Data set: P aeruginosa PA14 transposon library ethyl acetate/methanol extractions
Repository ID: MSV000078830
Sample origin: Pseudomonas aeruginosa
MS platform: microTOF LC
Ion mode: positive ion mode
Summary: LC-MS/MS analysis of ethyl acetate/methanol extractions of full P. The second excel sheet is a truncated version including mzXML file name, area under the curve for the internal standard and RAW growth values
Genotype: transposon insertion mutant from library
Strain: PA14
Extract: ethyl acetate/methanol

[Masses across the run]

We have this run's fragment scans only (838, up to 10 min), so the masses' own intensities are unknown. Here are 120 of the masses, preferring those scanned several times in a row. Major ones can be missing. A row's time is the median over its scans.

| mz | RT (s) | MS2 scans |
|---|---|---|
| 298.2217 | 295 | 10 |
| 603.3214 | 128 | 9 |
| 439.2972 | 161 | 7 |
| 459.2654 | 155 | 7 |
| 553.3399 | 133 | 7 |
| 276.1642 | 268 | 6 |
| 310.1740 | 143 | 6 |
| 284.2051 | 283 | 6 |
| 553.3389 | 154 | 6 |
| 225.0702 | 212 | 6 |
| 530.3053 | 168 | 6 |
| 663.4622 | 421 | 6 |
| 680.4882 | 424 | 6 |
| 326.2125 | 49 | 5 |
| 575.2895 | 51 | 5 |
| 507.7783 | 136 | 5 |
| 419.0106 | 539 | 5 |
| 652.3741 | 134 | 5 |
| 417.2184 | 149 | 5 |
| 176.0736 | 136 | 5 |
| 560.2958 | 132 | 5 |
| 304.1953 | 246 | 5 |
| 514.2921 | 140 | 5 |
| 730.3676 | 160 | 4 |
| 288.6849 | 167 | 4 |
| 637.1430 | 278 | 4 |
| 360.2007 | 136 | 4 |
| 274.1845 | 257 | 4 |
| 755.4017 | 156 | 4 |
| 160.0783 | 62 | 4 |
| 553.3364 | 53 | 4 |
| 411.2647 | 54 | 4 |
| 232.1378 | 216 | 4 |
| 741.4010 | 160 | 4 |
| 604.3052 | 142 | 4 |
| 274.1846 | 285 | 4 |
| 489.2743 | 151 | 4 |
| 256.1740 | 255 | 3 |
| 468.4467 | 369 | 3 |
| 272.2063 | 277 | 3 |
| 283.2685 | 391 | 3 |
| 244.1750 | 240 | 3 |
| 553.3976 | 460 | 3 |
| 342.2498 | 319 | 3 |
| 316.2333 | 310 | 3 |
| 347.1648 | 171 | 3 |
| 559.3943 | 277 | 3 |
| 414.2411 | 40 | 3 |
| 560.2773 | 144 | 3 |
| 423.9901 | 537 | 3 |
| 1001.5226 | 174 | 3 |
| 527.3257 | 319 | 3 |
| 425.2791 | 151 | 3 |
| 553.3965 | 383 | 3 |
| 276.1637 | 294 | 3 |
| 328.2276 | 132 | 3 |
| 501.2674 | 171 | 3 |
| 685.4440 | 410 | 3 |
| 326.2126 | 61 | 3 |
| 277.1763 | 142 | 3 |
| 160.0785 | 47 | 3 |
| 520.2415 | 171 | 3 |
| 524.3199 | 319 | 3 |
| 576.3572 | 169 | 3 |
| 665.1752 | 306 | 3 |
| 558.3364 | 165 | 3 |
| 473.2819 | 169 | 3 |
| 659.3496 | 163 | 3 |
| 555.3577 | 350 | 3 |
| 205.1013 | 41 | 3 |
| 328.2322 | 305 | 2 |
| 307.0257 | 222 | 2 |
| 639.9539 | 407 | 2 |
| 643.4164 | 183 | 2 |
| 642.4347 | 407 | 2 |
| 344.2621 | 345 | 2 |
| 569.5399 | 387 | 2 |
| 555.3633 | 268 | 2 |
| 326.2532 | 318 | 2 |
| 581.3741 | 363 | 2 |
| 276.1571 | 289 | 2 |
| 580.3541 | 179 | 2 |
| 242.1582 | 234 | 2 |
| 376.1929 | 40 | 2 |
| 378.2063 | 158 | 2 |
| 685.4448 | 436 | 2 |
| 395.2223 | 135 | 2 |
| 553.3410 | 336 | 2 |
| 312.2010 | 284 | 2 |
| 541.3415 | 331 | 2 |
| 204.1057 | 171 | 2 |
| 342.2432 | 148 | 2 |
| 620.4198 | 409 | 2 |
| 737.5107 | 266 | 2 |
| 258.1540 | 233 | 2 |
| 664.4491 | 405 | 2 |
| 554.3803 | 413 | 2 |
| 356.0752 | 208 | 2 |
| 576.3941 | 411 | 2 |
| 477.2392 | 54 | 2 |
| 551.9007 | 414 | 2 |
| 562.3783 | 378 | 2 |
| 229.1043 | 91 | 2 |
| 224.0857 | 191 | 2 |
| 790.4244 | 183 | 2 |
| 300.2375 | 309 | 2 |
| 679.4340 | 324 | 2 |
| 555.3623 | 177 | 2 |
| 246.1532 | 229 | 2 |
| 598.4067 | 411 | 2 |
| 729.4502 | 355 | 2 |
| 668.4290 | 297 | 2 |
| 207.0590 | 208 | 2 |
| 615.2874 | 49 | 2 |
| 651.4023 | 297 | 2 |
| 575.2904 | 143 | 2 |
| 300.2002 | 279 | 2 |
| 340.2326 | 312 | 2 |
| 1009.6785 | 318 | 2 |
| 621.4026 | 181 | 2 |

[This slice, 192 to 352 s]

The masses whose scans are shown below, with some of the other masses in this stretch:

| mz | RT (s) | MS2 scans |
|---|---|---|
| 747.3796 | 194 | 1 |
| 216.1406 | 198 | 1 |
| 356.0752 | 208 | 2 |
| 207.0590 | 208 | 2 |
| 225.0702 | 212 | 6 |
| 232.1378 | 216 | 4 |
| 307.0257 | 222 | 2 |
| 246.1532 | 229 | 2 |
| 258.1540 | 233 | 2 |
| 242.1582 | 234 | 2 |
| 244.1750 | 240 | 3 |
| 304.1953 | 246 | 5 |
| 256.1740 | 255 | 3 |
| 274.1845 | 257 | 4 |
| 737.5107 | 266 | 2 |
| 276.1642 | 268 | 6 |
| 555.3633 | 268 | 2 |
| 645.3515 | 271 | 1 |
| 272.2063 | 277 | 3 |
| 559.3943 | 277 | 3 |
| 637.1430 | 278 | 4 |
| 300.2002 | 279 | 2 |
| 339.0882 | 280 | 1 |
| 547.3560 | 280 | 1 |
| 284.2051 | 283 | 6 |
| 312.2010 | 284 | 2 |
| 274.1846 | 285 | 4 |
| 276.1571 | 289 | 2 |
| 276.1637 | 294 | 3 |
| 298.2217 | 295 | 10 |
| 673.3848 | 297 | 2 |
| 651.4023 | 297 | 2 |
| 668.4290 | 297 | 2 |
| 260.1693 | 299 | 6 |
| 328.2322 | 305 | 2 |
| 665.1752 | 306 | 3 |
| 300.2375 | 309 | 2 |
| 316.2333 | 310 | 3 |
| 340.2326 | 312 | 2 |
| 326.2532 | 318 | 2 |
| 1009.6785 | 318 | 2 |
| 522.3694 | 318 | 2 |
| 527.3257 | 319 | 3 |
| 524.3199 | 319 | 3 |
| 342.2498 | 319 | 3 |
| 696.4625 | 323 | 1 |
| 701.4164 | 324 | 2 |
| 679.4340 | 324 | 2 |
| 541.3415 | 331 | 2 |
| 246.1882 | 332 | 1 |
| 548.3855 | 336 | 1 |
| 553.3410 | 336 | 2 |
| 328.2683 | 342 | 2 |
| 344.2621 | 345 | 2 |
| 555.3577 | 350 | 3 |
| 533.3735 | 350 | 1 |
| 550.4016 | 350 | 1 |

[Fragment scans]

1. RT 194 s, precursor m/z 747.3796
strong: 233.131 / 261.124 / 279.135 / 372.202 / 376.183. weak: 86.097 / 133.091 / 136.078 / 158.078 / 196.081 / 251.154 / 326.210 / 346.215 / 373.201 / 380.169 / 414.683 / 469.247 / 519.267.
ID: C39H51N6O9+; most likely C39H50N6O9 as [M+H]+. No structure assigned. This scan alone may not settle the call.
Peak formulas, by exact mass: 261.124 C14H17N2O3+; 251.154 C17H19N2+; 86.097 C5H12N+

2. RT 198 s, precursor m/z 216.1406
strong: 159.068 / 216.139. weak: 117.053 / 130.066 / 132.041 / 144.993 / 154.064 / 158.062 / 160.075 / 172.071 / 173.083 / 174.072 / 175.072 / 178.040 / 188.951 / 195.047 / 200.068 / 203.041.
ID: Tentatively 4-pentyl-1H-quinolin-2-one, CCCCCc1cc(=O)[nH]c2ccccc12 or a related isomer (C14H17NO, [M+H]+). This scan alone may not settle the call.
Peak formulas, by exact mass: 216.139 precursor; 160.075 C10H10NO+ (C4H8 lost); 130.066 C9H8N+ (C5H10O lost)

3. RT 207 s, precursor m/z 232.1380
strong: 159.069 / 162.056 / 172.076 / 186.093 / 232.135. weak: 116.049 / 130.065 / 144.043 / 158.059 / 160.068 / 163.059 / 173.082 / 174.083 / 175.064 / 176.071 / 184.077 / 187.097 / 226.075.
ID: Reads as calcium adduct ion (CaC13H22N+). This scan alone may not settle the call.

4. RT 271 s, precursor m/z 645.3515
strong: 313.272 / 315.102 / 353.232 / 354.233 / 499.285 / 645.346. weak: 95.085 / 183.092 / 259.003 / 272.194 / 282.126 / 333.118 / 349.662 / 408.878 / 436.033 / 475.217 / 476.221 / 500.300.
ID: C30H54NaO13+; most likely C30H54O13 as [M+Na]+. No structure assigned. This scan alone may not settle the call.
Structure candidates for C30H54O13 [M+Na]+, most likely first: CCCCCCCC(CC(=O)O)OC(=O)CC(CCCCC)OC1OC(C)C(O)C(O)C1OC1OC(C)C(O)C(O)C1O (0.28); CCCCCCCC(CC(=O)OC(CCCCC)CC(=O)O)OC1OC(C)C(O)C(O)C1OC1OC(C)C(O)C(O)C1O (0.03); none of these (0.69)
Peak formulas, by exact mass: 645.346 precursor; 499.285 C24H44NaO9+; 313.272 C19H37O3+; 95.085 C7H11+

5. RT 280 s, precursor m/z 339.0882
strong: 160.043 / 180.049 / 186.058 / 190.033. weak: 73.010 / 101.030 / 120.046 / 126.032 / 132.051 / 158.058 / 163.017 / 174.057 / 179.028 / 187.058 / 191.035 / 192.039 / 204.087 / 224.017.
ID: Tentatively Pyochelin Methyl Ester, COC(=O)C1CSC(C2CSC(c3ccccc3O)=N2)N1C (C15H18N2O3S2, [M+H]+). Class: Carboxylic acids and derivatives.
Structure candidates for C15H18N2O3S2 [M+H]+, most likely first: Pyochelin Methyl Ester, COC(=O)C1CSC(C2CSC(c3ccccc3O)=N2)N1C (0.51); Thiazostatin B, CN1C(C2CSC(c3ccccc3O)=N2)SCC1(C)C(=O)O (0.22); none of these (0.27)
Peak formulas, by exact mass: 187.058 C12H11S+; 186.058 C8H12NO2S+; 180.049 C9H10NOS+; 179.028 C8H7N2OS+; 174.057 C7H12NO2S+; 160.043 C6H10NO2S+; 120.046 C7H6NO+; 73.010 C3H5S+

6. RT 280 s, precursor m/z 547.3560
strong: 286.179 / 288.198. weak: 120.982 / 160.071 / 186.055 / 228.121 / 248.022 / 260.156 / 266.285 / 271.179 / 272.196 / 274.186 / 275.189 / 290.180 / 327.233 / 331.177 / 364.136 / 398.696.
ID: C34H47N2O4+; most likely C17H23NO2 as [2M+H]+. No structure assigned. Class: Quinolines and derivatives. This ion alone may not settle the call.
Peak formulas, by exact mass: 327.233 C22H31O2+; 288.198 C18H26NO2+; 286.179 C18H24NO2+; 271.179 C17H23N2O+; 266.285 C18H36N+; 228.121 C11H18NO4+; 186.055 C11H8NO2+

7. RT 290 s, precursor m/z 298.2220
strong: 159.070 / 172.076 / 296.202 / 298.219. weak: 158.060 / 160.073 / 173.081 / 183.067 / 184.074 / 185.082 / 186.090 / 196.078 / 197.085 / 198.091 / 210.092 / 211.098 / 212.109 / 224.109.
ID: C20H28NO+; most likely C20H27NO as [M+H]+. No structure assigned.

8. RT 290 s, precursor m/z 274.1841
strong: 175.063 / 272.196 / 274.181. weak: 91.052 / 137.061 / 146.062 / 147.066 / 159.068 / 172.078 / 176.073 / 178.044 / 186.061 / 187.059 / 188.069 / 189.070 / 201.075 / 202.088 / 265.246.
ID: Reads as calcium adduct ion (CaC16H28N+).

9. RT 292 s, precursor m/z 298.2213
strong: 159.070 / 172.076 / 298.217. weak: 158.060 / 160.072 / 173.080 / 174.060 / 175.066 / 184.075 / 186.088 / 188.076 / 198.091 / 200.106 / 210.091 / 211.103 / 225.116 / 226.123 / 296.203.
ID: Tentatively CCCCCCCCC=CCc1cc(=O)c2ccccc2[nH]1 or a related isomer (C20H27NO, [M+H]+). Class: Quinolines and derivatives.
Structure candidates for C20H27NO [M+H]+, most likely first: CCCCCCCCC=CCc1cc(=O)c2ccccc2[nH]1 (0.50); 2-[(E)-dec-1-enyl]-1-methylquinolin-4-one, CCCCCCCCC=Cc1cc(=O)c2ccccc2n1C (0.06); 2-octyl-1-prop-1-enylquinolin-4-one, CC=Cn1c(CCCCCCCC)cc(=O)c2ccccc21 (0.04); none of these (0.40)
Peak formulas, by exact mass: 298.217 precursor; 226.123 C15H16NO+ (C5H12 lost); 200.106 C13H14NO+ (C7H14 lost); 198.091 C13H12NO+; 184.075 C12H10NO+; 172.076 C11H10NO+; 158.060 C10H8NO+

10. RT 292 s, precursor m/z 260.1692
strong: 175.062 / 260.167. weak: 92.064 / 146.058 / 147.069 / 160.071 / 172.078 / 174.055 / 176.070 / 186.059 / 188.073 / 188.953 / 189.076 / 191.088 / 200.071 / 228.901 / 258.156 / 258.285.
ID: C16H22NO2+; most likely C16H21NO2 as [M+H]+. No structure assigned.
Structure candidates for C16H21NO2 [M+H]+, most likely first: 2-heptyl-3-hydroxy-4(1H)-Quinolone, CCCCCCCc1nc2ccccc2c(O)c1O (0.24); none of these (0.76)
Peak formulas, by exact mass: 260.167 precursor; 176.070 C10H10NO2+ (C6H12 lost); 174.055 C10H8NO2+ (C6H14 lost)

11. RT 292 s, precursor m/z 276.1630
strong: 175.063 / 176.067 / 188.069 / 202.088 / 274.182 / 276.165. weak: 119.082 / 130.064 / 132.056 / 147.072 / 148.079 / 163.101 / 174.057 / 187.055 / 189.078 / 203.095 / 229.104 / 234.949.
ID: C16H22NO3+; most likely C16H21NO3 as [M+H]+. No structure assigned. Class: Quinolines and derivatives. This scan alone may not settle the call.
Structure candidates, most likely first: 2-heptyl-1,3-dihydroxyquinolin-4-one, CCCCCCCc1c(O)c(=O)c2ccccc2n1O as [M+H]+ (0.13); 1-hydroxy-2-(7-hydroxyheptyl)quinolin-1-ium-4-ol, OCCCCCCCc1cc(O)c2ccccc2[n+]1O as [M+H]+ (0.10); 3-hydroxy-2-(7-hydroxyheptyl)-1H-quinolin-4-one, OCCCCCCCc1nc2ccccc2c(O)c1O as [M+H]+ (in silico) (0.09); none of these (0.68)
Peak formulas, by exact mass: 202.088 C12H12NO2+ (C4H10O lost); 188.069 C11H10NO2+ (C5H12O lost); 130.064 C9H8N+

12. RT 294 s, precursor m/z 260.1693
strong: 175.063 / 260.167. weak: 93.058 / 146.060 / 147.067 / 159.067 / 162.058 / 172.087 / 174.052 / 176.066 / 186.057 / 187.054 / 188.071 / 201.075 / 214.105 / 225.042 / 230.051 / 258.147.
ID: C16H22NO2+; most likely C16H21NO2 as [M+H]+. No structure assigned.
Structure candidates for C16H21NO2 [M+H]+, most likely first: 2-heptyl-3-hydroxy-4(1H)-Quinolone, CCCCCCCc1nc2ccccc2c(O)c1O (0.24); none of these (0.76)
Peak formulas, by exact mass: 260.167 precursor; 188.071 C11H10NO2+ (C5H12 lost); 146.060 C9H8NO+

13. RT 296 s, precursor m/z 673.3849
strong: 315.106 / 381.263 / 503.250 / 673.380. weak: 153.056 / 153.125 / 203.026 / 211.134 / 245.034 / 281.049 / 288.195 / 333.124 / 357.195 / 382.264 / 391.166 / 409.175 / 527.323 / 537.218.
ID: Tentatively Rha-Rha-C10-C10, CCCCCCCC(CC(=O)O)OC(=O)CC(CCCCCCC)OC1OC(C)C(O)C(O)C1OC1OC(C)C(O)C(O)C1O or a related isomer (C32H58O13, [M+Na]+). Class: Fatty Acyls.
Peak formulas, by exact mass: 673.380 precursor; 211.134 C12H19O3+; 153.125 C8H18NaO+; 153.056 C8H9O3+

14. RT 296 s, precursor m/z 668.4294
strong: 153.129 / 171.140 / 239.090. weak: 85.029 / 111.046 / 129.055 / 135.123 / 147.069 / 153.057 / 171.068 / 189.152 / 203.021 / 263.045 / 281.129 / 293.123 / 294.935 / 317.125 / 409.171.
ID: Comes out with scan 13, and the two masses fit one molecule, C32H58O13, as [M+Na]+ there and [M+NH4]+ here. So this ion is probably C32H62NO13+.
Peak formulas, by exact mass: 409.171 C17H29O11+; 317.125 C14H21O8+; 293.123 C12H21O8+; 281.129 C22H17+; 239.090 C12H15O5+; 171.140 C10H19O2+; 153.129 C10H17O+; 129.055 C6H9O3+; 111.046 C6H7O2+; 85.029 C4H5O2+

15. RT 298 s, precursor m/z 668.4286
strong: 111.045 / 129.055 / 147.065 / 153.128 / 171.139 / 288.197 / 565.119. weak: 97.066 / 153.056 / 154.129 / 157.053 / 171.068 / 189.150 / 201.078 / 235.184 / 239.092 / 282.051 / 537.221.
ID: Elutes with scan 13, and the two masses fit one molecule, C32H58O13, as [M+Na]+ there and [M+NH4]+ here. The ion is then C32H62NO13+.
Peak formulas, by exact mass: 288.197 C18H26NO2+; 239.092 C12H15O5+; 189.150 C10H21O3+; 171.139 C10H19O2+; 153.128 C10H17O+; 153.056 C8H9O3+; 147.065 C6H11O4+; 129.055 C6H9O3+; 111.045 C6H7O2+; 97.066 C6H9O+

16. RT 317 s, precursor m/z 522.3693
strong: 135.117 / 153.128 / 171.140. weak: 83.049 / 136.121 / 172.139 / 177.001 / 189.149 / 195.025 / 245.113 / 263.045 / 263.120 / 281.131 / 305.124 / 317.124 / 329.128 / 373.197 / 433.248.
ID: Tentatively Rha-C10-C10, CCCCCCCC(CC(=O)O)OC(=O)CC(CCCCCCC)OC1OC(C)C(O)C(O)C1O or a related isomer (C26H48O9, [M+NH4]+).
Structure candidates for C26H48O9 [M+NH4]+, most likely first: Rha-C10-C10, CCCCCCCC(CC(=O)O)OC(=O)CC(CCCCCCC)OC1OC(C)C(O)C(O)C1O (0.22); CCCCCCCCCCCC(CC(=O)OC(CCC)CC(=O)O)OC1OC(C)C(O)C(O)C1O (0.08); CCCCCCCCCCCC(CC(=O)O)OC(=O)CC(CCC)OC1OC(C)C(O)C(O)C1O (0.04); none of these (0.66)
Peak formulas, by exact mass: 189.149 C10H21O3+; 177.001 C5H5O7+; 171.140 C10H19O2+; 153.128 C10H17O+; 135.117 C10H15+; 83.049 C5H7O+

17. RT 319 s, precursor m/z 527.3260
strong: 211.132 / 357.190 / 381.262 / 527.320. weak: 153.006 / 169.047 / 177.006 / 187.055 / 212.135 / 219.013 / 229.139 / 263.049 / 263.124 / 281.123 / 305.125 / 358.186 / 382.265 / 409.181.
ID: Appears at about the same time as scan 16, and together they fit one molecule, C26H48O9, as [M+NH4]+ there and [M+Na]+ here. Likely Rha-C10-C10, CCCCCCCC(CC(=O)O)OC(=O)CC(CCCCCCC)OC1OC(C)C(O)C(O)C1O or a close isomer (C26H48O9, [M+Na]+).
Peak formulas, by exact mass: 527.320 precursor; 381.262 C20H38NaO5+; 305.125 C13H21O8+; 281.123 C11H21O8+; 263.124 C13H20NaO4+; 229.139 C10H22NaO4+; 169.047 C6H10NaO4+

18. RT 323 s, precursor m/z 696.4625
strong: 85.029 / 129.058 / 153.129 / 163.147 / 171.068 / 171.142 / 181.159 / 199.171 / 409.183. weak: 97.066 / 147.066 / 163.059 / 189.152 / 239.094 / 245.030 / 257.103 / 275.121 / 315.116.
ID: Ion formula probably C34H66NO13+. This ion alone may not settle the call.
Peak formulas, by exact mass: 257.103 C12H17O6+; 245.030 C9H9O8+; 199.171 C12H23O2+; 181.159 C12H21O+; 163.147 C12H19+; 163.059 C6H11O5+; 153.129 C10H17O+; 147.066 C6H11O4+; 97.066 C6H9O+; 85.029 C4H5O2+

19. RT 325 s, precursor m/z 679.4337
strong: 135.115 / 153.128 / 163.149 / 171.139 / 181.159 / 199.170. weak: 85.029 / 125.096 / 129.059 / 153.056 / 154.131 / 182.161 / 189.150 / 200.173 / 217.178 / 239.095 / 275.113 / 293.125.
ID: Tentatively CCCCCCCCCC(CC(=O)OC(CCCCCCC)CC(=O)O)OC1OC(C)C(O)C(O)C1OC1OC(C)C(O)C(O)C1O or a related isomer (C34H62O13, [M+H]+). Class: Fatty Acyls.
Structure candidates for C34H62O13 [M+H]+, most likely first: CCCCCCCCCC(CC(=O)OC(CCCCCCC)CC(=O)O)OC1OC(C)C(O)C(O)C1OC1OC(C)C(O)C(O)C1O (0.18); CCCCCCCCCC(CC(=O)O)OC(=O)CC(CCCCCCC)OC1OC(C)C(O)C(O)C1OC1OC(C)C(O)C(O)C1O (0.14); none of these (0.68)
Peak formulas, by exact mass: 293.125 C12H21O8+; 275.113 C12H19O7+; 217.178 C12H25O3+; 199.170 C12H23O2+; 189.150 C10H21O3+; 181.159 C12H21O+; 171.139 C10H19O2+; 163.149 C12H19+; 153.128 C10H17O+; 153.056 C8H9O3+; 135.115 C10H15+; 125.096 C8H13O+; 85.029 C4H5O2+

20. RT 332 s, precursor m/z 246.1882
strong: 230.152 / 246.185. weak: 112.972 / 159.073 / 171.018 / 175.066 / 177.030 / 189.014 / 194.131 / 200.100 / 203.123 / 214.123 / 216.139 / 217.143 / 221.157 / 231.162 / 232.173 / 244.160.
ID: Ion formula probably C16H24NO+. This scan alone may not settle the call.

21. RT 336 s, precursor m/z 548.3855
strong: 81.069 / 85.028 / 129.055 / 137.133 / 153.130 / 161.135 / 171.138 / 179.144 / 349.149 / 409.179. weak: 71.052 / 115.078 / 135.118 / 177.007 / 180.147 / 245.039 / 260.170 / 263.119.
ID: Ion formula probably C28H54NO9+. This ion alone may not settle the call. Some main peaks are unassigned, so the spectrum may be mixed.

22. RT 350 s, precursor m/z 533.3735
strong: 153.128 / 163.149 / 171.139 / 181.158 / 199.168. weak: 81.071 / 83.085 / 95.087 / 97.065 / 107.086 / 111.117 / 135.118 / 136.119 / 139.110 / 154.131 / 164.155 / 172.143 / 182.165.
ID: Tentatively CCCCCCCCCC(CC(=O)OC(CCCCCCC)CC(=O)O)OC1OC(C)C(O)C(O)C1O or a related isomer (C28H52O9, [M+H]+). Class: Fatty Acyls.
Structure candidates for C28H52O9 [M+H]+, most likely first: CCCCCCCCCC(CC(=O)OC(CCCCCCC)CC(=O)O)OC1OC(C)C(O)C(O)C1O (0.26); CCCCCCCCCC(CC(=O)O)OC(=O)CC(CCCCCCC)OC1OC(C)C(O)C(O)C1O (0.18); none of these (0.56)
Peak formulas, by exact mass: 199.168 C12H23O2+; 181.158 C12H21O+; 171.139 C10H19O2+; 163.149 C12H19+; 153.128 C10H17O+; 135.118 C10H15+; 111.117 C8H15+; 107.086 C8H11+; 97.065 C6H9O+; 83.085 C6H11+; 81.071 C6H9+

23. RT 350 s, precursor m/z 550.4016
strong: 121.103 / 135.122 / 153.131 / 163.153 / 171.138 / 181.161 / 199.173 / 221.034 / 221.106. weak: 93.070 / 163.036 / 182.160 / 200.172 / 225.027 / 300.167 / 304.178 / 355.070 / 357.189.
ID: Appears at about the same time as scan 22, and the two masses fit one molecule, C28H52O9, as [M+H]+ there and [M+NH4]+ here. So this ion is probably C28H56NO9+.

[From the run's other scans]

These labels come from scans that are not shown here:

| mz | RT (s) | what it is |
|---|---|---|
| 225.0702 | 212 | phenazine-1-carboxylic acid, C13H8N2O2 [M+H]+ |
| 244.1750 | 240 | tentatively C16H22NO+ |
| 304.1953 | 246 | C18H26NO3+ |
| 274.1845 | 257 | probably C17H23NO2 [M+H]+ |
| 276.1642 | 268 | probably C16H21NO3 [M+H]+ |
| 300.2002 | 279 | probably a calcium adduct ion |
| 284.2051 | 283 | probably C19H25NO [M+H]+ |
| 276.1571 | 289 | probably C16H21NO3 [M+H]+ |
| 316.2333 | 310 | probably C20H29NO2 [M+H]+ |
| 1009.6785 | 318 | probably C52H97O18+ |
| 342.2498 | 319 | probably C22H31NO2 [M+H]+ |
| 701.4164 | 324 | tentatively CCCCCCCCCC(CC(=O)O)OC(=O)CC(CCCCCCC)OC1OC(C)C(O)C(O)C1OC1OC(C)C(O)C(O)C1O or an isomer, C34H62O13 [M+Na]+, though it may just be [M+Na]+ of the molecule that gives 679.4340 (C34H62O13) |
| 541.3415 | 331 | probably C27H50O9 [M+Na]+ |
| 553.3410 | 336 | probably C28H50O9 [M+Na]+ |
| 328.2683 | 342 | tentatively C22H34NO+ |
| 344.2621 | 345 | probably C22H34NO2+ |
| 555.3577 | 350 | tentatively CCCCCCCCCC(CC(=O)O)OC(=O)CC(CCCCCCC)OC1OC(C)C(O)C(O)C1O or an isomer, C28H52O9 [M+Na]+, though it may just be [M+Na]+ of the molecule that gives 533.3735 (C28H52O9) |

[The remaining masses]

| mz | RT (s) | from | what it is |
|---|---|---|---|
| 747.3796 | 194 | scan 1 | probably C39H50N6O9 [M+H]+ |
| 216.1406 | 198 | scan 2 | tentatively 4-pentyl-1H-quinolin-2-one or an isomer, C14H17NO [M+H]+ |
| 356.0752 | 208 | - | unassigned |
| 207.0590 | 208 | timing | probably [M+H-H2O]+ of the molecule that gives 225.0702 (phenazine-1-carboxylic acid) |
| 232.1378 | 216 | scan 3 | probably a calcium adduct ion |
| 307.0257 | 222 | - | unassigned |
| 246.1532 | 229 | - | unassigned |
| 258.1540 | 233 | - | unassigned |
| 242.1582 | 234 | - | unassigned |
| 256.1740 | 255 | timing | probably [M+H-H2O]+ of the molecule that gives 274.1845 (C17H23NO2) |
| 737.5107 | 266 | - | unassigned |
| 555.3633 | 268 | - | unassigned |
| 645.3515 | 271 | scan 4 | probably C30H54O13 [M+Na]+ |
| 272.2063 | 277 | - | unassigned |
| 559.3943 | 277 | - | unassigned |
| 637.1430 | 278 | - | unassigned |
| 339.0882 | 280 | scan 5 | tentatively Pyochelin Methyl Ester, C15H18N2O3S2 [M+H]+ |
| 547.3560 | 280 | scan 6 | probably C17H23NO2 [2M+H]+ |
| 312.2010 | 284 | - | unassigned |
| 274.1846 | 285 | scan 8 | probably a calcium adduct ion |
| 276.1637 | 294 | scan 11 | probably C16H21NO3 [M+H]+ |
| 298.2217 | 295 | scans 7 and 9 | tentatively CCCCCCCCC=CCc1cc(=O)c2ccccc2[nH]1 or an isomer, C20H27NO [M+H]+ |
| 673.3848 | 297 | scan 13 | tentatively Rha-Rha-C10-C10 or an isomer, C32H58O13 [M+Na]+ |
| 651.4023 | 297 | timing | probably [M+H]+ of the molecule that gives 673.3848 (tentatively Rha-Rha-C10-C10 or an isomer) |
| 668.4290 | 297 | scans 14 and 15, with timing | probably [M+NH4]+ of the molecule that gives 673.3848 (tentatively Rha-Rha-C10-C10 or an isomer) |
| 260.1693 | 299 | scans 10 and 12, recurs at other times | probably C16H21NO2 [M+H]+ (perhaps background, or a peak's tail) |
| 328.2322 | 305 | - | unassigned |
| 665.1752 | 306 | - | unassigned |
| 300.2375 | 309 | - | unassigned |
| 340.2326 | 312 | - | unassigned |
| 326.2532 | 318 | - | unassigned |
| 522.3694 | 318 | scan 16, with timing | probably [M+NH4]+ of the molecule that gives 527.3257 (likely Rha-C10-C10 or an isomer) |
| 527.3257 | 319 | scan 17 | likely Rha-C10-C10 or an isomer, C26H48O9 [M+Na]+ |
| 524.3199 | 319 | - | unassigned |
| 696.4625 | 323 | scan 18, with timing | probably [M+NH4]+ of the molecule that gives 679.4340 (C34H62O13) |
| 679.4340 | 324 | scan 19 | tentatively CCCCCCCCCC(CC(=O)OC(CCCCCCC)CC(=O)O)OC1OC(C)C(O)C(O)C1OC1OC(C)C(O)C(O)C1O or an isomer, C34H62O13 [M+H]+ |
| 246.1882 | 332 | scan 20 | tentatively C16H24NO+ |
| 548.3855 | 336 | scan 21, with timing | probably [M+NH4]+ of the molecule that gives 553.3410 (C28H50O9) |
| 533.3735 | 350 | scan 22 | tentatively CCCCCCCCCC(CC(=O)OC(CCCCCCC)CC(=O)O)OC1OC(C)C(O)C(O)C1O or an isomer, C28H52O9 [M+H]+ |
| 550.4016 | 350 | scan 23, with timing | probably [M+NH4]+ of the molecule that gives 533.3735 (C28H52O9) |

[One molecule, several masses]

- At 212 s, 2 masses probably come from one molecule, phenazine-1-carboxylic acid (C13H8N2O2): 225.0702 [M+H]+ and 207.0590 [M+H-H2O]+.
- At 257 s, 2 masses probably come from one molecule, C17H23NO2: 274.1845 [M+H]+ and 256.1740 [M+H-H2O]+.
- At 297 s, 3 masses probably come from one molecule, tentatively Rha-Rha-C10-C10 or an isomer (C32H58O13): 673.3848 [M+Na]+, 651.4023 [M+H]+ and 668.4290 [M+NH4]+.
- At 319 s, 2 masses probably come from one molecule, likely Rha-C10-C10 or an isomer (C26H48O9): 527.3257 [M+Na]+ and 522.3694 [M+NH4]+.
- At 324 s, 2 masses probably come from one molecule, tentatively CCCCCCCCCC(CC(=O)OC(CCCCCCC)CC(=O)O)OC1OC(C)C(O)C(O)C1OC1OC(C)C(O)C(O)C1O or an isomer (C34H62O13): 679.4340 [M+H]+ and 696.4625 [M+NH4]+.
- At 336 s, 2 masses probably come from one molecule, C28H50O9: 553.3410 [M+Na]+ and 548.3855 [M+NH4]+.
- At 350 s, 2 masses probably come from one molecule, tentatively CCCCCCCCCC(CC(=O)OC(CCCCCCC)CC(=O)O)OC1OC(C)C(O)C(O)C1O or an isomer (C28H52O9): 533.3735 [M+H]+ and 550.4016 [M+NH4]+.